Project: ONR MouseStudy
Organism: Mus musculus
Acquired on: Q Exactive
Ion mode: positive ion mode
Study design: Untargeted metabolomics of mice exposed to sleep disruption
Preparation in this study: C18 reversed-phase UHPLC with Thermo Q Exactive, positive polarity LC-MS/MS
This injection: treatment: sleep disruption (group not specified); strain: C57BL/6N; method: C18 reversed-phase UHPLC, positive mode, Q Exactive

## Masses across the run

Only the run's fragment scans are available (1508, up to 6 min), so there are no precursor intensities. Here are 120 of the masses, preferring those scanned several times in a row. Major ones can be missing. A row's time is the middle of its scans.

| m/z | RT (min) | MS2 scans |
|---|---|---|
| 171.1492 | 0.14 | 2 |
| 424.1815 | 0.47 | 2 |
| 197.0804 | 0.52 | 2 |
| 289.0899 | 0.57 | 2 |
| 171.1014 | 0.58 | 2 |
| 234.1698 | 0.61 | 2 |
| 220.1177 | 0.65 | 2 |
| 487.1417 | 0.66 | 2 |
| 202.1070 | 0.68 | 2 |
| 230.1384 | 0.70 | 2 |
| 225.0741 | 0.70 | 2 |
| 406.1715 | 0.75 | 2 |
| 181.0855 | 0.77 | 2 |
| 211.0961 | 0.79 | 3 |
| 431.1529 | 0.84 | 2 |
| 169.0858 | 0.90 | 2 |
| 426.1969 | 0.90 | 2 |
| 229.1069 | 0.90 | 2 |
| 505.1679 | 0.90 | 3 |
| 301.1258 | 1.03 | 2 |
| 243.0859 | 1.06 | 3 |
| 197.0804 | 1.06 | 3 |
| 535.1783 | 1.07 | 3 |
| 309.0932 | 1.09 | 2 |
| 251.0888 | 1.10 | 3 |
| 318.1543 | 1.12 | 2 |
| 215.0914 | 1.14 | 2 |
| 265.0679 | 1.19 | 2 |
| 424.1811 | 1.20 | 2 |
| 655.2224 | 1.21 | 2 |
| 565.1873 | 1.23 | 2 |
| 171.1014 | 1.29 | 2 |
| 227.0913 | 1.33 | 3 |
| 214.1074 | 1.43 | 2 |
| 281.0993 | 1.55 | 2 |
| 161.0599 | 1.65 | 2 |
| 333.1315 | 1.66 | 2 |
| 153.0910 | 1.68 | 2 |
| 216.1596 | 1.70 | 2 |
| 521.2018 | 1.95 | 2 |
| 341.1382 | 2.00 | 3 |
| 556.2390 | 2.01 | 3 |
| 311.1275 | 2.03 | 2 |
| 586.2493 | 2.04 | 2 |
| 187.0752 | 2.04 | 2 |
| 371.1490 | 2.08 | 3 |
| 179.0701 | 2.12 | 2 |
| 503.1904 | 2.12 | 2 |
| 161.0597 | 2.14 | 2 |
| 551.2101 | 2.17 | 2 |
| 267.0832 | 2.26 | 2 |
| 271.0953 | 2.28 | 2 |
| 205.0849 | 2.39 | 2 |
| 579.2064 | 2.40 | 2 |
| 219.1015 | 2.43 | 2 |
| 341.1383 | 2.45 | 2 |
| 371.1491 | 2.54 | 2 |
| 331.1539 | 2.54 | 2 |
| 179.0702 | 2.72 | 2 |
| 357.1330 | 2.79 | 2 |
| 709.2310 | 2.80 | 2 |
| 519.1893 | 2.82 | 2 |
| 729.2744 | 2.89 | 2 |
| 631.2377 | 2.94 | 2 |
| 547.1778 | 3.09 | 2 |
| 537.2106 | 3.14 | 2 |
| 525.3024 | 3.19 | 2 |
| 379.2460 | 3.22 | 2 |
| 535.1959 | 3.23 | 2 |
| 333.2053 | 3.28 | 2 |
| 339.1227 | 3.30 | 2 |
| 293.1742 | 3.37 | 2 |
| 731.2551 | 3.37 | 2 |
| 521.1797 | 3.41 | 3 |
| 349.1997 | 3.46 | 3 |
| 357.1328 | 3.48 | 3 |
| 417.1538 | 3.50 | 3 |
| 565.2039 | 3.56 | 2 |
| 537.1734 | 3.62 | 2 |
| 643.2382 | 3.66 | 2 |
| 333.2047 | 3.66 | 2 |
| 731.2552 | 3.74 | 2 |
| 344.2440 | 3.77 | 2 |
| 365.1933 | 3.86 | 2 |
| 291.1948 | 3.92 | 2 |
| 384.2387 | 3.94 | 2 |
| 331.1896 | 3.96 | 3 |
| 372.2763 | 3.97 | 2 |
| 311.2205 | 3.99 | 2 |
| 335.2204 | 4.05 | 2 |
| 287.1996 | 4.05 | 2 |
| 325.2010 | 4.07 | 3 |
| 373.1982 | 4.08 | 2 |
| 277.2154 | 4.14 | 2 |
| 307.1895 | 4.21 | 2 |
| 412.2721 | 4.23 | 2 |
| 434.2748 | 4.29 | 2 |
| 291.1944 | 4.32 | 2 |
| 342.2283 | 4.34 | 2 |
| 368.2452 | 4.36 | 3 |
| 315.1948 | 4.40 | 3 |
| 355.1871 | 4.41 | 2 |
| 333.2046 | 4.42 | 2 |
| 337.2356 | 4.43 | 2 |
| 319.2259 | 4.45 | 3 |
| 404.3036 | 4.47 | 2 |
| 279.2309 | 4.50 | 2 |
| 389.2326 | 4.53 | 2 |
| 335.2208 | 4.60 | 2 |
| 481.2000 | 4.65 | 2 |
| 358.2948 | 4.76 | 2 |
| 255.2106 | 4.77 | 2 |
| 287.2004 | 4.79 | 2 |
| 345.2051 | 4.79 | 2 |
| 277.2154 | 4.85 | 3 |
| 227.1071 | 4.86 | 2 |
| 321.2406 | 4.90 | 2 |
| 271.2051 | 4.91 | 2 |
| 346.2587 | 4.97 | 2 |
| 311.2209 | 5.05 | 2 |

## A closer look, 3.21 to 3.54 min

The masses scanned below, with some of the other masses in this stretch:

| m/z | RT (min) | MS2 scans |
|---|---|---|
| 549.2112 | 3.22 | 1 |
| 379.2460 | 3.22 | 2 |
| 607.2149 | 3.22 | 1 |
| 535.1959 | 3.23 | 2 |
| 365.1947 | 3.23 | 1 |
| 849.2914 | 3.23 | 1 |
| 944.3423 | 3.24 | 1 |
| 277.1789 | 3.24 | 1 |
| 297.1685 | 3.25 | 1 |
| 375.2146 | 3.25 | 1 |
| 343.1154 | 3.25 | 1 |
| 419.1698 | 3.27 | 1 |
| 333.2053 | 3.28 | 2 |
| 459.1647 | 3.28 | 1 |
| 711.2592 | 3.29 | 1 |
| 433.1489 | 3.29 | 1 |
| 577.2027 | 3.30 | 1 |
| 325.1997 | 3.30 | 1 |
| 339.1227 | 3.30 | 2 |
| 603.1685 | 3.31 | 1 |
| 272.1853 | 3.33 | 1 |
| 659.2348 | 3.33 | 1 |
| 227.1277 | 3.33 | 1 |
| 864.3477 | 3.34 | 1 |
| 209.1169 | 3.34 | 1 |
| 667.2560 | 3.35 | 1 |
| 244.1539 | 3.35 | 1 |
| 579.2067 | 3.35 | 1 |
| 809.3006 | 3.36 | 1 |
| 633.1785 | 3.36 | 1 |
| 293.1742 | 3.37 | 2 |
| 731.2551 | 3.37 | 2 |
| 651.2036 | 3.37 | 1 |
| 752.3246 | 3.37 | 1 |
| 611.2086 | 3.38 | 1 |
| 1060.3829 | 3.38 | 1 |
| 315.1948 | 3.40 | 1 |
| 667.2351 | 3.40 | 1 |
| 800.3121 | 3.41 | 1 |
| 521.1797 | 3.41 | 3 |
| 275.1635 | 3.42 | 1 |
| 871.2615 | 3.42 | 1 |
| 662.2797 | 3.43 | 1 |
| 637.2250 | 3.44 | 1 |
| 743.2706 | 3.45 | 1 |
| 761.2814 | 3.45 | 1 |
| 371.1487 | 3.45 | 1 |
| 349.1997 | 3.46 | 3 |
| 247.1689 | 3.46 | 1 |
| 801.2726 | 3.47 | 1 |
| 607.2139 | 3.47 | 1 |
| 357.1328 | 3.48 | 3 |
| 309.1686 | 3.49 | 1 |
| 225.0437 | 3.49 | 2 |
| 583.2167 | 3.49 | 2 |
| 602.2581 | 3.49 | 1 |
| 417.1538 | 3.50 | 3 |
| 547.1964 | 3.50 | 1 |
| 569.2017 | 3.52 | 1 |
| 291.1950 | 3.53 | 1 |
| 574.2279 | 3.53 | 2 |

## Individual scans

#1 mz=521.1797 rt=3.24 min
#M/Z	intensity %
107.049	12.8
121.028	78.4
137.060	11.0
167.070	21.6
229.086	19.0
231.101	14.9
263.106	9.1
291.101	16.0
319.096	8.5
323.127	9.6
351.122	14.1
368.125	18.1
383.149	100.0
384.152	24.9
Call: Ion C29H29O9+, likely [M+H]+ of C29H28O9; structure open. Estimated probability 0.71.
Peak formulas, by exact mass:
  m/z 383.149 C22H23O6+
  m/z 368.125 C21H20O6+•
  m/z 351.122 C21H19O5+
  m/z 323.127 C20H19O4+
  m/z 319.096 C20H15O4+
  m/z 291.101 C19H15O3+
  m/z 263.106 C18H15O2+
  m/z 231.101 C14H15O3+
  m/z 229.086 C14H13O3+
  m/z 167.070 C9H11O3+
  m/z 121.028 C7H5O2+
  m/z 107.049 C7H7O+

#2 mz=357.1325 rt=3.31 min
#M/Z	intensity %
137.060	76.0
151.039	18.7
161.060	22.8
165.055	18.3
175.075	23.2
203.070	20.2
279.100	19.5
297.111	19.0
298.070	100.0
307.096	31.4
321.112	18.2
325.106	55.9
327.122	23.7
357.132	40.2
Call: Ion C20H21O6+, likely [M+H]+ of C20H20O6; structure open. Estimated probability 0.77.
Peak formulas, by exact mass:
  m/z 357.132 C20H21O6+ (precursor)
  m/z 327.122 C19H19O5+ loss of CH2O
  m/z 325.106 C19H17O5+ loss of CH4O
  m/z 321.112 C20H17O4+ loss of 2 H2O
  m/z 307.096 C19H15O4+
  m/z 297.111 C18H17O4+ loss of C2H4O2
  m/z 279.100 C18H15O3+ loss of C2H6O3
  m/z 203.070 C12H11O3+
  m/z 175.075 C11H11O2+
  m/z 165.055 C9H9O3+
  m/z 161.060 C10H9O2+
  m/z 151.039 C8H7O3+

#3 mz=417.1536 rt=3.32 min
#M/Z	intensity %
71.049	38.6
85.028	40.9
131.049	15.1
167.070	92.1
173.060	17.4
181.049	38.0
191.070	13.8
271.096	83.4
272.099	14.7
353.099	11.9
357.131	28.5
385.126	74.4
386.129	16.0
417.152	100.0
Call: Best ion formula, uncertain: C22H25O8+. A better scan would help confirm this. Estimated probability 0.61.
Peak formulas, by exact mass:
  m/z 417.152 C22H25O8+ (precursor)
  m/z 385.126 C21H21O7+ loss of CH4O
  m/z 357.131 C20H21O6+ loss of C2H4O2
  m/z 271.096 C16H15O4+
  m/z 191.070 C11H11O3+
  m/z 181.049 C9H9O4+
  m/z 173.060 C11H9O2+
  m/z 167.070 C9H11O3+
  m/z 131.049 C9H7O+
  m/z 85.028 C4H5O2+
  m/z 71.049 C4H7O+

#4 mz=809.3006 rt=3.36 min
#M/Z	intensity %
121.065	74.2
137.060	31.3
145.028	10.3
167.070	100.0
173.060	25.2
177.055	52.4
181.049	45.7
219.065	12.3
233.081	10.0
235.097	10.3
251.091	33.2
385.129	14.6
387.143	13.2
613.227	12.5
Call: Ion C42H49O16+, likely [M+H]+ of C42H48O16; structure open. Estimated probability 0.87.
Peak formulas, by exact mass:
  m/z 613.227 C32H37O12+
  m/z 387.143 C21H23O7+
  m/z 385.129 C21H21O7+
  m/z 251.091 C13H15O5+
  m/z 235.097 C13H15O4+
  m/z 233.081 C13H13O4+
  m/z 219.065 C12H11O4+
  m/z 181.049 C9H9O4+
  m/z 177.055 C10H9O3+
  m/z 173.060 C11H9O2+
  m/z 167.070 C9H11O3+
  m/z 145.028 C9H5O2+

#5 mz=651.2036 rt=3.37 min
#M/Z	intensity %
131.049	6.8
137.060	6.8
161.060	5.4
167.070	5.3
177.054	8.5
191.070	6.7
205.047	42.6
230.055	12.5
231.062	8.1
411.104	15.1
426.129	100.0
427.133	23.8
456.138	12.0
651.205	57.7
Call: Ion C32H36NaO13+, likely [M+Na]+ of C32H36O13; structure open. Estimated probability 0.98.
Peak formulas, by exact mass:
  m/z 651.205 C32H36NaO13+ (precursor)
  m/z 456.138 C22H25NaO9+•
  m/z 411.104 C20H20NaO8+
  m/z 231.062 C11H12NaO4+
  m/z 230.055 C11H11NaO4+•
  m/z 205.047 C9H10NaO4+
  m/z 191.070 C11H11O3+
  m/z 177.054 C10H9O3+
  m/z 167.070 C9H11O3+
  m/z 161.060 C10H9O2+
  m/z 131.049 C9H7O+

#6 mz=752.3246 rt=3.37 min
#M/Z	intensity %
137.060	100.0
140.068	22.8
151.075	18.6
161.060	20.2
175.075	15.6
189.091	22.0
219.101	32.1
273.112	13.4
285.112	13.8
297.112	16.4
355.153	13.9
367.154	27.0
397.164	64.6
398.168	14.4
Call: Candidate ion formulas, none certain: C38H51NNaO13+ 0.09.

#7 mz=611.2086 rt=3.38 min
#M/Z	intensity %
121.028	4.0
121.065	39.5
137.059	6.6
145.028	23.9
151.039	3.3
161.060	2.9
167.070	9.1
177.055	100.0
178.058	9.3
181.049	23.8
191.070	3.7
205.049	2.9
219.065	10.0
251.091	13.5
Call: Best ion formula, uncertain: C32H35O12+. This ion alone may not settle the call. Estimated probability 0.65.
Peak formulas, by exact mass:
  m/z 251.091 C13H15O5+
  m/z 219.065 C12H11O4+
  m/z 181.049 C9H9O4+
  m/z 177.055 C10H9O3+
  m/z 167.070 C9H11O3+
  m/z 145.028 C9H5O2+

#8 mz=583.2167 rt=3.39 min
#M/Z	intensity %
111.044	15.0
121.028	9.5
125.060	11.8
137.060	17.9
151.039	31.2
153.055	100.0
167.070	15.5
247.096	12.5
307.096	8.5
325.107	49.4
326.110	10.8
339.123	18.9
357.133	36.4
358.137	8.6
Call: Best ion formula, uncertain: C31H35O11+. Estimated probability 0.81.
Peak formulas, by exact mass:
  m/z 357.133 C20H21O6+
  m/z 339.123 C20H19O5+
  m/z 325.107 C19H17O5+
  m/z 307.096 C19H15O4+
  m/z 247.096 C14H15O4+
  m/z 167.070 C9H11O3+
  m/z 153.055 C8H9O3+
  m/z 151.039 C8H7O3+
  m/z 125.060 C7H9O2+
  m/z 121.028 C7H5O2+
  m/z 111.044 C6H7O2+

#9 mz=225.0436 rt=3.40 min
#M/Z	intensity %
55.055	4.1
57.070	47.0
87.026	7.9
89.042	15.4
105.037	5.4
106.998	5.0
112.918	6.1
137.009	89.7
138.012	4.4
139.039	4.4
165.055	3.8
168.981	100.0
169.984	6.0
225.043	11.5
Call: Best ion formula, uncertain: C8H17OS3+. Estimated probability 0.68.
Peak formulas, by exact mass:
  m/z 225.043 C8H17OS3+ (precursor)
  m/z 168.981 C4H9OS3+ loss of C4H8
  m/z 137.009 C4H9OS2+ loss of C4H8S
  m/z 106.998 C3H7S2+
  m/z 105.037 C4H9OS+
  m/z 89.042 C4H9S+
  m/z 87.026 C4H7S+
  m/z 57.070 C4H9+
  m/z 55.055 C4H7+
Candidates for C8H16OS3 [M+H]+, with the chance of each:
  0.08 CC1(C)CS(=O)CC(C)(C)SS1 (in silico)
  0.05 Foetisulfide A, CCC(C)SSCC=C[S+](C)[O-]
  0.04 CC1(C)CS(=O)C(C)(C)CSS1 (in silico)
  0.03 CC1(C)CSSCC(C)(C)S1=O (in silico)
  0.80 not listed

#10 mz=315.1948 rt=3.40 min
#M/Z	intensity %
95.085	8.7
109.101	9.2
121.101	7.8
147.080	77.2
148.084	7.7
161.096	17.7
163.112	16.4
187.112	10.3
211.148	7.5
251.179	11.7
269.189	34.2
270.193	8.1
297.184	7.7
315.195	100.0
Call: Level 3: related to the [M+H-H2O]+ ion of 7-hydroxy-1,4a-dimethyl-9-oxo-7-propan-2-yl-2,3,4,4b,5,6,10,10a-octahydrophenanthrene-1-carboxylic acid, CC(C)C1(O)C=C2C(=O)CC3C(C)(C(=O)O)CCCC3(C)C2CC1, with -H2 (-2.0157 Da). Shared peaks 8, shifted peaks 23. Ion formula C20H27O3+. The scaffold is a hypothesis.
Peak formulas, by exact mass:
  m/z 315.195 C20H27O3+ (precursor)
  m/z 297.184 C20H25O2+ loss of H2O
  m/z 269.189 C19H25O+ loss of CH2O2
  m/z 251.179 C19H23+ loss of CH2O2 + H2O
  m/z 211.148 C16H19+
  m/z 187.112 C13H15O+
  m/z 163.112 C11H15O+
  m/z 161.096 C11H13O+
  m/z 147.080 C10H11O+
  m/z 121.101 C9H13+
  m/z 109.101 C8H13+
  m/z 95.085 C7H11+

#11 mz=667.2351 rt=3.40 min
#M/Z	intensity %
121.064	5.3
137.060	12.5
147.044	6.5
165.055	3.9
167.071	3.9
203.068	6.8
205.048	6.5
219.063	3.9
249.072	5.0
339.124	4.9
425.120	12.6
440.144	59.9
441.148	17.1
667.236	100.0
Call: Tentatively COc1cc(C(O)C(CO)Oc2c(OC)cc(C3OCC4C(c5cc(OC)c(O)c(OC)c5)OCC34)cc2OC)cc(OC)c1O or a related isomer (C33H40O13, [M+Na]+). Estimated probability 0.51. Likely class: Furanoid lignans.
Peak formulas, by exact mass:
  m/z 667.236 C33H40NaO13+ (precursor)
  m/z 425.120 C21H22NaO8+
  m/z 249.072 C11H14NaO5+
  m/z 219.063 C10H12NaO4+
  m/z 205.048 C9H10NaO4+
  m/z 203.068 C10H12NaO3+
  m/z 167.071 C9H11O3+
  m/z 165.055 C9H9O3+
  m/z 147.044 C9H7O2+
Candidates for C33H40O13 [M+Na]+, with the chance of each:
  0.32 COc1cc(C(O)C(CO)Oc2c(OC)cc(C3OCC4C(c5cc(OC)c(O)c(OC)c5)OCC34)cc2OC)cc(OC)c1O
  0.21 COc1cc(C2OCC3C(c4cc(OC)c(OC(CO)C(O)c5ccc(OC)c(O)c5OC)c(OC)c4)OCC23)cc(OC)c1O
  0.47 not listed

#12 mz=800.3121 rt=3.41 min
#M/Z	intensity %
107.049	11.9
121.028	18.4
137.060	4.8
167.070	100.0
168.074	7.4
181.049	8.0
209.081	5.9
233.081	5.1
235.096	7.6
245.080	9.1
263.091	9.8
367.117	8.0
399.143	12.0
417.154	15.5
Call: Ion C40H50NO16+, likely [M+NH4]+ of C40H46O16; structure open. Estimated probability 0.93.
Peak formulas, by exact mass:
  m/z 417.154 C22H25O8+
  m/z 399.143 C22H23O7+
  m/z 367.117 C21H19O6+
  m/z 263.091 C14H15O5+
  m/z 245.080 C14H13O4+
  m/z 235.096 C13H15O4+
  m/z 233.081 C13H13O4+
  m/z 209.081 C11H13O4+
  m/z 181.049 C9H9O4+
  m/z 167.070 C9H11O3+
  m/z 121.028 C7H5O2+
  m/z 107.049 C7H7O+
Candidates for C40H46O16 [M+NH4]+, with the chance of each:
  0.16 G b S r S acetate, COc1cc(C(OC(C)=O)C(COC(C)=O)Oc2c(OC)cc(C3OCC4C(c5cc(OC)c(OC(C)=O)c(OC)c5)OCC34)cc2OC)ccc1OC(C)=O
  0.03 COc1cc(C2OCC3C(c4cc(OC)c(OC(COC(C)=O)C(OC(C)=O)c5cc(OC)c(OC(C)=O)c(OC)c5)c(OC)c4)OCC23)ccc1OC(C)=O (in silico)
  0.81 not listed

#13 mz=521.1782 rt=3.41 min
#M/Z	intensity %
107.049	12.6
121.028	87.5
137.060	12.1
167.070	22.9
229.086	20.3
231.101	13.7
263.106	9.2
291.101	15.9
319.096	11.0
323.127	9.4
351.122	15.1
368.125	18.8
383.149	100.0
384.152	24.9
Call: Ion C29H29O9+, likely [M+H]+ of C29H28O9; structure open. Estimated probability 0.71.
Peak formulas, by exact mass:
  m/z 383.149 C22H23O6+
  m/z 368.125 C21H20O6+•
  m/z 351.122 C21H19O5+
  m/z 323.127 C20H19O4+
  m/z 319.096 C20H15O4+
  m/z 291.101 C19H15O3+
  m/z 263.106 C18H15O2+
  m/z 231.101 C14H15O3+
  m/z 229.086 C14H13O3+
  m/z 167.070 C9H11O3+
  m/z 121.028 C7H5O2+
  m/z 107.049 C7H7O+

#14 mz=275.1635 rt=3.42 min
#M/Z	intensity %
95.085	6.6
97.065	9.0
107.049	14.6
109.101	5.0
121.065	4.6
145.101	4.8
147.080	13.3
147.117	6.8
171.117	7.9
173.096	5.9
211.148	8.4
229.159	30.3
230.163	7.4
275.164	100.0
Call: Composition C17H23O3+; not identified further. Estimated probability 1.00.
Peak formulas, by exact mass:
  m/z 275.164 C17H23O3+ (precursor)
  m/z 229.159 C16H21O+ loss of CH2O2
  m/z 211.148 C16H19+ loss of CH2O2 + H2O
  m/z 173.096 C12H13O+
  m/z 171.117 C13H15+
  m/z 147.117 C11H15+
  m/z 147.080 C10H11O+
  m/z 145.101 C11H13+
  m/z 109.101 C8H13+
  m/z 107.049 C7H7O+
  m/z 97.065 C6H9O+
  m/z 95.085 C7H11+

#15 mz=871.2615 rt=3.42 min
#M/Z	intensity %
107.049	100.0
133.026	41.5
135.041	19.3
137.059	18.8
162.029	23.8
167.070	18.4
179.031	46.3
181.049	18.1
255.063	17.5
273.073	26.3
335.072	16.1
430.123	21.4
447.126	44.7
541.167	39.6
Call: Best ion formula, uncertain: C40H48NaO20+. Estimated probability 0.51.
Peak formulas, by exact mass:
  m/z 273.073 C13H14NaO5+
  m/z 255.063 C13H12NaO4+
  m/z 181.049 C9H9O4+
  m/z 179.031 C7H8NaO4+
  m/z 167.070 C9H11O3+
  m/z 162.029 C7H7NaO3+•
  m/z 135.041 C6H8NaO2+
  m/z 133.026 C6H6NaO2+
  m/z 107.049 C7H7O+

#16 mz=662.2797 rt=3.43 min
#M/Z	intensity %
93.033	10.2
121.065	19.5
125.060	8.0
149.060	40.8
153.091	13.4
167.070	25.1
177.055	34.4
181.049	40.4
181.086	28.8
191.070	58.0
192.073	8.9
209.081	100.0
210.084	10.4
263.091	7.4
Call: Comes out with scan 11, and together they fit one molecule, C33H40O13, as [M+Na]+ there and [M+NH4]+ here. That would make the ion C33H44NO13+.
Peak formulas, by exact mass:
  m/z 263.091 C14H15O5+
  m/z 209.081 C11H13O4+
  m/z 191.070 C11H11O3+
  m/z 181.086 C10H13O3+
  m/z 181.049 C9H9O4+
  m/z 177.055 C10H9O3+
  m/z 167.070 C9H11O3+
  m/z 153.091 C9H13O2+
  m/z 149.060 C9H9O2+
  m/z 125.060 C7H9O2+
  m/z 93.033 C6H5O+

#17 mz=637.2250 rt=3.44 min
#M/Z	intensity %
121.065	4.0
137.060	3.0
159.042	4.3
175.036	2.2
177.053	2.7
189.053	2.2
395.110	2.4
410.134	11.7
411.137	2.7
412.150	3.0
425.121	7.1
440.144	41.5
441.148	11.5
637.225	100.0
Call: Tentatively buddlenol C, COc1cc(C(O)C(CO)Oc2c(OC)cc(C3OCC4C(c5cc(OC)c(O)c(OC)c5)OCC34)cc2OC)ccc1O or a related isomer (C32H38O12, [M+Na]+). Estimated probability 0.52. Likely class: Furanoid lignans.
Peak formulas, by exact mass:
  m/z 637.225 C32H38NaO12+ (precursor)
  m/z 189.053 C9H10NaO3+
  m/z 177.053 C8H10NaO3+
  m/z 175.036 C8H8NaO3+
  m/z 159.042 C8H8NaO2+
Candidates for C32H38O12 [M+Na]+, with the chance of each:
  0.16 buddlenol C, COc1cc(C(O)C(CO)Oc2c(OC)cc(C3OCC4C(c5cc(OC)c(O)c(OC)c5)OCC34)cc2OC)ccc1O
  0.07 COc1cc(C2OCC3C(c4cc(OC)c(OC(CO)C(O)c5cccc(O)c5OC)c(OC)c4)OCC23)cc(OC)c1O
  0.04 COc1cc(C(O)C(OC)Oc2c(OC)cc(C3OCC4C(c5cc(OC)c(O)c(OC)c5)OCC34)cc2OC)ccc1O
  0.73 not listed

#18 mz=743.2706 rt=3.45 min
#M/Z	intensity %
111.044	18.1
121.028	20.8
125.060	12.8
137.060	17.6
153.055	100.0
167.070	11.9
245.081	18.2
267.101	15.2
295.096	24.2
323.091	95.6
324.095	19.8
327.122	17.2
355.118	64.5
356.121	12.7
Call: Best ion formula, uncertain: C41H43O13+. This ion alone may not settle the call. Estimated probability 0.76.
Peak formulas, by exact mass:
  m/z 355.118 C20H19O6+
  m/z 327.122 C19H19O5+
  m/z 323.091 C19H15O5+
  m/z 295.096 C18H15O4+
  m/z 267.101 C17H15O3+
  m/z 245.081 C14H13O4+
  m/z 167.070 C9H11O3+
  m/z 153.055 C8H9O3+
  m/z 125.060 C7H9O2+
  m/z 121.028 C7H5O2+
  m/z 111.044 C6H7O2+

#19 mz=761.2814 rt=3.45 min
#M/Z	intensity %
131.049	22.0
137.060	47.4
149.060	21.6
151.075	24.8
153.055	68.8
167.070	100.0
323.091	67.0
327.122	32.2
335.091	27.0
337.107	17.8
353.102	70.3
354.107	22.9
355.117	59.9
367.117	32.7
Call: Best ion formula, uncertain: C41H45O14+. Estimated probability 0.78.
Peak formulas, by exact mass:
  m/z 367.117 C21H19O6+
  m/z 355.117 C20H19O6+
  m/z 353.102 C20H17O6+
  m/z 337.107 C20H17O5+
  m/z 335.091 C20H15O5+
  m/z 327.122 C19H19O5+
  m/z 323.091 C19H15O5+
  m/z 167.070 C9H11O3+
  m/z 153.055 C8H9O3+
  m/z 151.075 C9H11O2+
  m/z 149.060 C9H9O2+
  m/z 131.049 C9H7O+

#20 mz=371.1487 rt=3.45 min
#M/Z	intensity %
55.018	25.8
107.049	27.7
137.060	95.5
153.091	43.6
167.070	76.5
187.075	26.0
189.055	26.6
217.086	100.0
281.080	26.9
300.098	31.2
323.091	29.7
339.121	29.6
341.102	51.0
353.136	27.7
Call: Best ion formula, uncertain: C21H23O6+. Estimated probability 0.63.
Peak formulas, by exact mass:
  m/z 353.136 C21H21O5+ loss of H2O
  m/z 341.102 C19H17O6+ loss of C2H6
  m/z 339.121 C20H19O5+ loss of CH4O
  m/z 323.091 C19H15O5+
  m/z 300.098 C17H16O5+•
  m/z 281.080 C17H13O4+ loss of C4H10O2
  m/z 217.086 C13H13O3+
  m/z 189.055 C11H9O3+
  m/z 187.075 C12H11O2+
  m/z 167.070 C9H11O3+
  m/z 153.091 C9H13O2+
  m/z 107.049 C7H7O+
  m/z 55.018 C3H3O+

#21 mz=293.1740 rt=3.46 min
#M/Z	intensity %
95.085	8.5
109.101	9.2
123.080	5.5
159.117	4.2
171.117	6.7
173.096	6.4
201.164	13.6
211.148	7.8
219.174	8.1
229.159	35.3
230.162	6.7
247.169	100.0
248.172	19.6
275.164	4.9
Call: Ion C17H25O4+, likely [M+H]+ of C17H24O4; structure open. Estimated probability 0.98.
Peak formulas, by exact mass:
  m/z 275.164 C17H23O3+ loss of H2O
  m/z 247.169 C16H23O2+ loss of CH2O2
  m/z 229.159 C16H21O+ loss of CH2O2 + H2O
  m/z 219.174 C15H23O+ loss of C2H2O3
  m/z 211.148 C16H19+
  m/z 201.164 C15H21+ loss of C2H4O4
  m/z 173.096 C12H13O+
  m/z 171.117 C13H15+
  m/z 159.117 C12H15+
  m/z 123.080 C8H11O+
  m/z 109.101 C8H13+
  m/z 95.085 C7H11+
Candidates for C17H24O4 [M+H]+, with the chance of each:
  0.40 Aquilarabietic acid K, CC1(C(=O)O)CCCC2(C)C3CCC(=O)CC3C(=O)CC12
  0.06 CC1(C(=O)O)CCCC2(C)C1CCC13OC1C(=O)CCC23
  0.05 CC1(C(=O)O)CCCC2(C)C1CCC1=CC(=O)CCC12O
  0.49 not listed

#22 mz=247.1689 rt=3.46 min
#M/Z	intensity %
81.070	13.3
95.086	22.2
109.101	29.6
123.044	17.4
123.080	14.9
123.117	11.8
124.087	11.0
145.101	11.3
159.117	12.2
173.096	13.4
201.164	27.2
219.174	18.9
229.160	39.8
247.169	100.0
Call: Composition C16H23O2+; not identified further. Estimated probability 1.00.
Peak formulas, by exact mass:
  m/z 247.169 C16H23O2+ (precursor)
  m/z 229.160 C16H21O+ loss of H2O
  m/z 219.174 C15H23O+ loss of CO
  m/z 201.164 C15H21+ loss of CH2O2
  m/z 173.096 C12H13O+ loss of C4H10O
  m/z 159.117 C12H15+ loss of C4H8O2
  m/z 145.101 C11H13+
  m/z 123.117 C9H15+
  m/z 123.080 C8H11O+
  m/z 123.044 C7H7O2+
  m/z 109.101 C8H13+
  m/z 95.086 C7H11+
  m/z 81.070 C6H9+

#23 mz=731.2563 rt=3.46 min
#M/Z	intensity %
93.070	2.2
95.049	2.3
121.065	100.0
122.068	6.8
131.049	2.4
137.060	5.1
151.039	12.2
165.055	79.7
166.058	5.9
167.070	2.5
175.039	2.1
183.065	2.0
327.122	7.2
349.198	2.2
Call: Best ion formula, uncertain: C36H43O16+. Estimated probability 0.69.
Peak formulas, by exact mass:
  m/z 327.122 C19H19O5+
  m/z 165.055 C9H9O3+
  m/z 151.039 C8H7O3+

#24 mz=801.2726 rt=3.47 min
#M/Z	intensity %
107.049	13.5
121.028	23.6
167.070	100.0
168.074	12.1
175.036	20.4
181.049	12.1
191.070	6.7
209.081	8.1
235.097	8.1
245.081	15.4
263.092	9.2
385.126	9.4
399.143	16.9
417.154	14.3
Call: [M+Na]+ of C41H46O15; best candidate, uncertain: COc1cc(C(O)C(CO)Oc2ccc(C(O)C(CO)Oc3c(OC)cc(C4Oc5c(OC)cc(C=CC=O)cc5C4CO)cc3OC)cc2OC)ccc1O. A better scan would help confirm this. Estimated probability 0.53.
Peak formulas, by exact mass:
  m/z 263.092 C14H15O5+
  m/z 245.081 C14H13O4+
  m/z 235.097 C13H15O4+
  m/z 209.081 C11H13O4+
  m/z 191.070 C11H11O3+
  m/z 181.049 C9H9O4+
  m/z 175.036 C8H8NaO3+
  m/z 167.070 C9H11O3+
  m/z 121.028 C7H5O2+
  m/z 107.049 C7H7O+
Candidates for C41H46O15 [M+Na]+, with the chance of each:
  0.53 COc1cc(C(O)C(CO)Oc2ccc(C(O)C(CO)Oc3c(OC)cc(C4Oc5c(OC)cc(C=CC=O)cc5C4CO)cc3OC)cc2OC)ccc1O
  0.47 not listed

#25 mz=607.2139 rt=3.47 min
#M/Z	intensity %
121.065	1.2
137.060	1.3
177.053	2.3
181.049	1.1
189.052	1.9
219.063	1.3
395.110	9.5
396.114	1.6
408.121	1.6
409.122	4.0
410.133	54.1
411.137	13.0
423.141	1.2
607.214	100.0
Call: Ion C31H36NaO11+, likely [M+Na]+ of C31H36O11; structure open. Estimated probability 0.94.
Peak formulas, by exact mass:
  m/z 607.214 C31H36NaO11+ (precursor)
  m/z 410.133 C21H23NaO7+•
  m/z 395.110 C20H20NaO7+
  m/z 177.053 C8H10NaO3+
Candidates for C31H36O11 [M+Na]+, with the chance of each:
  0.25 buddlenol B, COc1cc(C(O)C(CO)Oc2c(OC)cc(C3Oc4c(OC)cc(C=CCO)cc4C3CO)cc2OC)ccc1O
  0.23 Hedyotol C, COc1cc(C(O)C(CO)Oc2c(OC)cc(C3OCC4C(c5ccc(O)c(OC)c5)OCC34)cc2OC)ccc1O
  0.52 not listed

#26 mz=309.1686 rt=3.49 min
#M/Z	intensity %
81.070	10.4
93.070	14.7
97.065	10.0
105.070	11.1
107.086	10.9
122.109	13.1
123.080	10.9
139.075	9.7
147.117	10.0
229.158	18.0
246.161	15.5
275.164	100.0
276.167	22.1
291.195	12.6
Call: Best ion formula, uncertain: C17H25O5+. A better scan would help confirm this.

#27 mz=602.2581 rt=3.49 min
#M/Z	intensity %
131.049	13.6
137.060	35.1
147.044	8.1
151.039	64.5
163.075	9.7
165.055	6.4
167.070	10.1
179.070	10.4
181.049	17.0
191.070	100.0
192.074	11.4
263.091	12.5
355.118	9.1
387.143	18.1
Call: Elutes with scan 25, and together they fit one molecule, C31H36O11, as [M+Na]+ there and [M+NH4]+ here. Tentatively COc1ccc(C2OCC3C(c4cc(OC)c(OC(CO)C(O)c5ccc(O)c(OC)c5)c(OC)c4)OCC23)cc1O or a related isomer (C31H36O11, [M+NH4]+). Estimated probability 0.51.
Peak formulas, by exact mass:
  m/z 387.143 C21H23O7+
  m/z 355.118 C20H19O6+
  m/z 263.091 C14H15O5+
  m/z 191.070 C11H11O3+
  m/z 181.049 C9H9O4+
  m/z 179.070 C10H11O3+
  m/z 167.070 C9H11O3+
  m/z 165.055 C9H9O3+
  m/z 163.075 C10H11O2+
  m/z 151.039 C8H7O3+
  m/z 147.044 C9H7O2+
  m/z 131.049 C9H7O+

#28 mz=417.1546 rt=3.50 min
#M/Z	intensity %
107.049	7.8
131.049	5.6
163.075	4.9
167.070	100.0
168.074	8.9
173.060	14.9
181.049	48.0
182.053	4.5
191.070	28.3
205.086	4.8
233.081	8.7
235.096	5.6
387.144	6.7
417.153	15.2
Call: [M+H-H2O]+ of C22H26O9; best candidate, uncertain: Ciwujiatone, COc1cc(C(=O)C2COC(c3cc(OC)c(O)c(OC)c3)C2CO)cc(OC)c1O. Estimated probability 0.57.
Peak formulas, by exact mass:
  m/z 417.153 C22H25O8+ (precursor)
  m/z 387.144 C21H23O7+ loss of CH2O
  m/z 235.096 C13H15O4+
  m/z 233.081 C13H13O4+
  m/z 205.086 C12H13O3+
  m/z 191.070 C11H11O3+
  m/z 181.049 C9H9O4+
  m/z 173.060 C11H9O2+
  m/z 167.070 C9H11O3+
  m/z 163.075 C10H11O2+
  m/z 131.049 C9H7O+
  m/z 107.049 C7H7O+
Candidates for C22H26O9 [M+H-H2O]+, with the chance of each:
  0.57 Ciwujiatone, COc1cc(C(=O)C2COC(c3cc(OC)c(O)c(OC)c3)C2CO)cc(OC)c1O
  0.03 COc1cc(C2OCC3C2COC3(O)c2cc(OC)c(O)c(OC)c2)cc(OC)c1O (in silico)
  0.40 not listed

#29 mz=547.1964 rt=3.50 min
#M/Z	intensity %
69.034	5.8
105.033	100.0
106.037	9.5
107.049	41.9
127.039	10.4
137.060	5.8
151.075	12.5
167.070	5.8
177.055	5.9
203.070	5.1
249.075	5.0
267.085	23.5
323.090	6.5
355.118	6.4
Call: Low-mass fragments fit 69.034 C4H5O+. Candidate ion formulas, none certain: C31H31O9+ 0.31.

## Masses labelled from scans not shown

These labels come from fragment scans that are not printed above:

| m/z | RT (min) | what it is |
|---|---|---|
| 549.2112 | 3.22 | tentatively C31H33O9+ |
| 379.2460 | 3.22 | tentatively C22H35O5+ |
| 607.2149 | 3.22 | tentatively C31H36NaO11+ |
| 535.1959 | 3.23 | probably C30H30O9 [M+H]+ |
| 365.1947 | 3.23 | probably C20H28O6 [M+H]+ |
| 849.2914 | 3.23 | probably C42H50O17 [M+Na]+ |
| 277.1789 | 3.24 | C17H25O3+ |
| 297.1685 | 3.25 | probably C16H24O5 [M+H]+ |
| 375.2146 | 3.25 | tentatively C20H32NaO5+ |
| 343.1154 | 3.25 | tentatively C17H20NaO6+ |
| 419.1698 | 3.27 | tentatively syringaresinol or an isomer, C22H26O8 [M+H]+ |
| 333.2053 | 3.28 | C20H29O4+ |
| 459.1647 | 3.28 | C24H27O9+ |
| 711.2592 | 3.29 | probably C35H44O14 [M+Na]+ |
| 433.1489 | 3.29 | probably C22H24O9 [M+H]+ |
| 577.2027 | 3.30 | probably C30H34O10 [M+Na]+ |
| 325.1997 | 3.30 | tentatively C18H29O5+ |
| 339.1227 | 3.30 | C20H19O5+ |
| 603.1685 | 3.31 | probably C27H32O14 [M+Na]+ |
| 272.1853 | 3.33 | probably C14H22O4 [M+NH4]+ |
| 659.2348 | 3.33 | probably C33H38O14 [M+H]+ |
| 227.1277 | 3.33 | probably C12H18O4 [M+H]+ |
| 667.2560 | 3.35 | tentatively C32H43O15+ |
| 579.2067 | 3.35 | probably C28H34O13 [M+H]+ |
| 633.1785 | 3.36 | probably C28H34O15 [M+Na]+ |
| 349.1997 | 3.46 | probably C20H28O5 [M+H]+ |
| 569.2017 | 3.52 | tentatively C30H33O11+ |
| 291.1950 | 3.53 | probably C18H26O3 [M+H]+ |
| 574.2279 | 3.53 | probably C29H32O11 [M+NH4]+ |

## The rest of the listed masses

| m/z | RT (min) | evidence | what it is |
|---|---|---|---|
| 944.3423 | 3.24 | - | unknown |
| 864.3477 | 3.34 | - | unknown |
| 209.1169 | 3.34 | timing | probably [M+H-H2O]+ of the molecule that gives 227.1277 (C12H18O4) |
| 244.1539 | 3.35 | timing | probably [M+NH4]+ of the molecule that gives 227.1277 (C12H18O4) |
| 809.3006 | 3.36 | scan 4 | probably C42H48O16 [M+H]+ |
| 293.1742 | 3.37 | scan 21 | probably C17H24O4 [M+H]+ |
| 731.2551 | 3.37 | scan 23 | tentatively C36H43O16+ |
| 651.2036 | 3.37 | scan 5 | probably C32H36O13 [M+Na]+ |
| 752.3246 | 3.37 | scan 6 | unknown |
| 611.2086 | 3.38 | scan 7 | tentatively C32H35O12+ |
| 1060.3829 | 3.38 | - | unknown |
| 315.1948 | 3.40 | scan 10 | C20H27O3+ |
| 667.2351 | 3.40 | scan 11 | tentatively COc1cc(C(O)C(CO)Oc2c(OC)cc(C3OCC4C(c5cc(OC)c(O)c(OC)c5)OCC34)cc2OC)cc(OC)c1O or an isomer, C33H40O13 [M+Na]+ |
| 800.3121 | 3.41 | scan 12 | probably C40H46O16 [M+NH4]+ |
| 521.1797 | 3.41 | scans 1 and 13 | probably C29H28O9 [M+H]+ |
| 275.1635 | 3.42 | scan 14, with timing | probably [M+H-H2O]+ of the molecule that gives 293.1742 (C17H24O4) |
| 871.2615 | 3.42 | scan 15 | tentatively C40H48NaO20+ |
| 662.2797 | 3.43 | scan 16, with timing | probably [M+NH4]+ of the molecule that gives 667.2351 (C33H40O13) |
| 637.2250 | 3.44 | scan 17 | tentatively buddlenol C or an isomer, C32H38O12 [M+Na]+ |
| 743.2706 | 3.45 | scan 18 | tentatively C41H43O13+ |
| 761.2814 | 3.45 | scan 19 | tentatively C41H45O14+ |
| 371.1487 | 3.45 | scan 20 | tentatively C21H23O6+ |
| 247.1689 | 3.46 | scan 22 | C16H23O2+ |
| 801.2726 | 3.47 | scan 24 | tentatively COc1cc(C(O)C(CO)Oc2ccc(C(O)C(CO)Oc3c(OC)cc(C4Oc5c(OC)cc(C=CC=O)cc5C4CO)cc3OC)cc2OC)ccc1O, C41H46O15 [M+Na]+ |
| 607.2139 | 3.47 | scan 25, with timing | probably [M+Na]+ of the molecule that gives 602.2581 (C31H36O11) |
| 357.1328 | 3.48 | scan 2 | probably C20H20O6 [M+H]+ |
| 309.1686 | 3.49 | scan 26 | tentatively C17H25O5+ |
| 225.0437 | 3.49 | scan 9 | tentatively C8H17OS3+ |
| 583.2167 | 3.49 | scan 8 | tentatively C31H35O11+ |
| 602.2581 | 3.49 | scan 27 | tentatively COc1ccc(C2OCC3C(c4cc(OC)c(OC(CO)C(O)c5ccc(O)c(OC)c5)c(OC)c4)OCC23)cc1O or an isomer, C31H36O11 [M+NH4]+ |
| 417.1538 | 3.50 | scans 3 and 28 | tentatively Ciwujiatone, C22H26O9 [M+H-H2O]+ |
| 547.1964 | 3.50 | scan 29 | unknown |

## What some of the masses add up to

- At 3.33 min, 3 masses probably come from one molecule, C12H18O4: 227.1277 [M+H]+, 244.1539 [M+NH4]+ and 209.1169 [M+H-H2O]+.
- At 3.37 min, 2 masses probably come from one molecule, C17H24O4: 293.1742 [M+H]+ and 275.1635 [M+H-H2O]+.
- At 3.40 min, 2 masses probably come from one molecule, tentatively COc1cc(C(O)C(CO)Oc2c(OC)cc(C3OCC4C(c5cc(OC)c(O)c(OC)c5)OCC34)cc2OC)cc(OC)c1O or an isomer (C33H40O13): 667.2351 [M+Na]+ and 662.2797 [M+NH4]+.
- At 3.49 min, 2 masses probably come from one molecule, tentatively COc1ccc(C2OCC3C(c4cc(OC)c(OC(CO)C(O)c5ccc(O)c(OC)c5)c(OC)c4)OCC23)cc1O or an isomer (C31H36O11): 602.2581 [M+NH4]+ and 607.2139 [M+Na]+.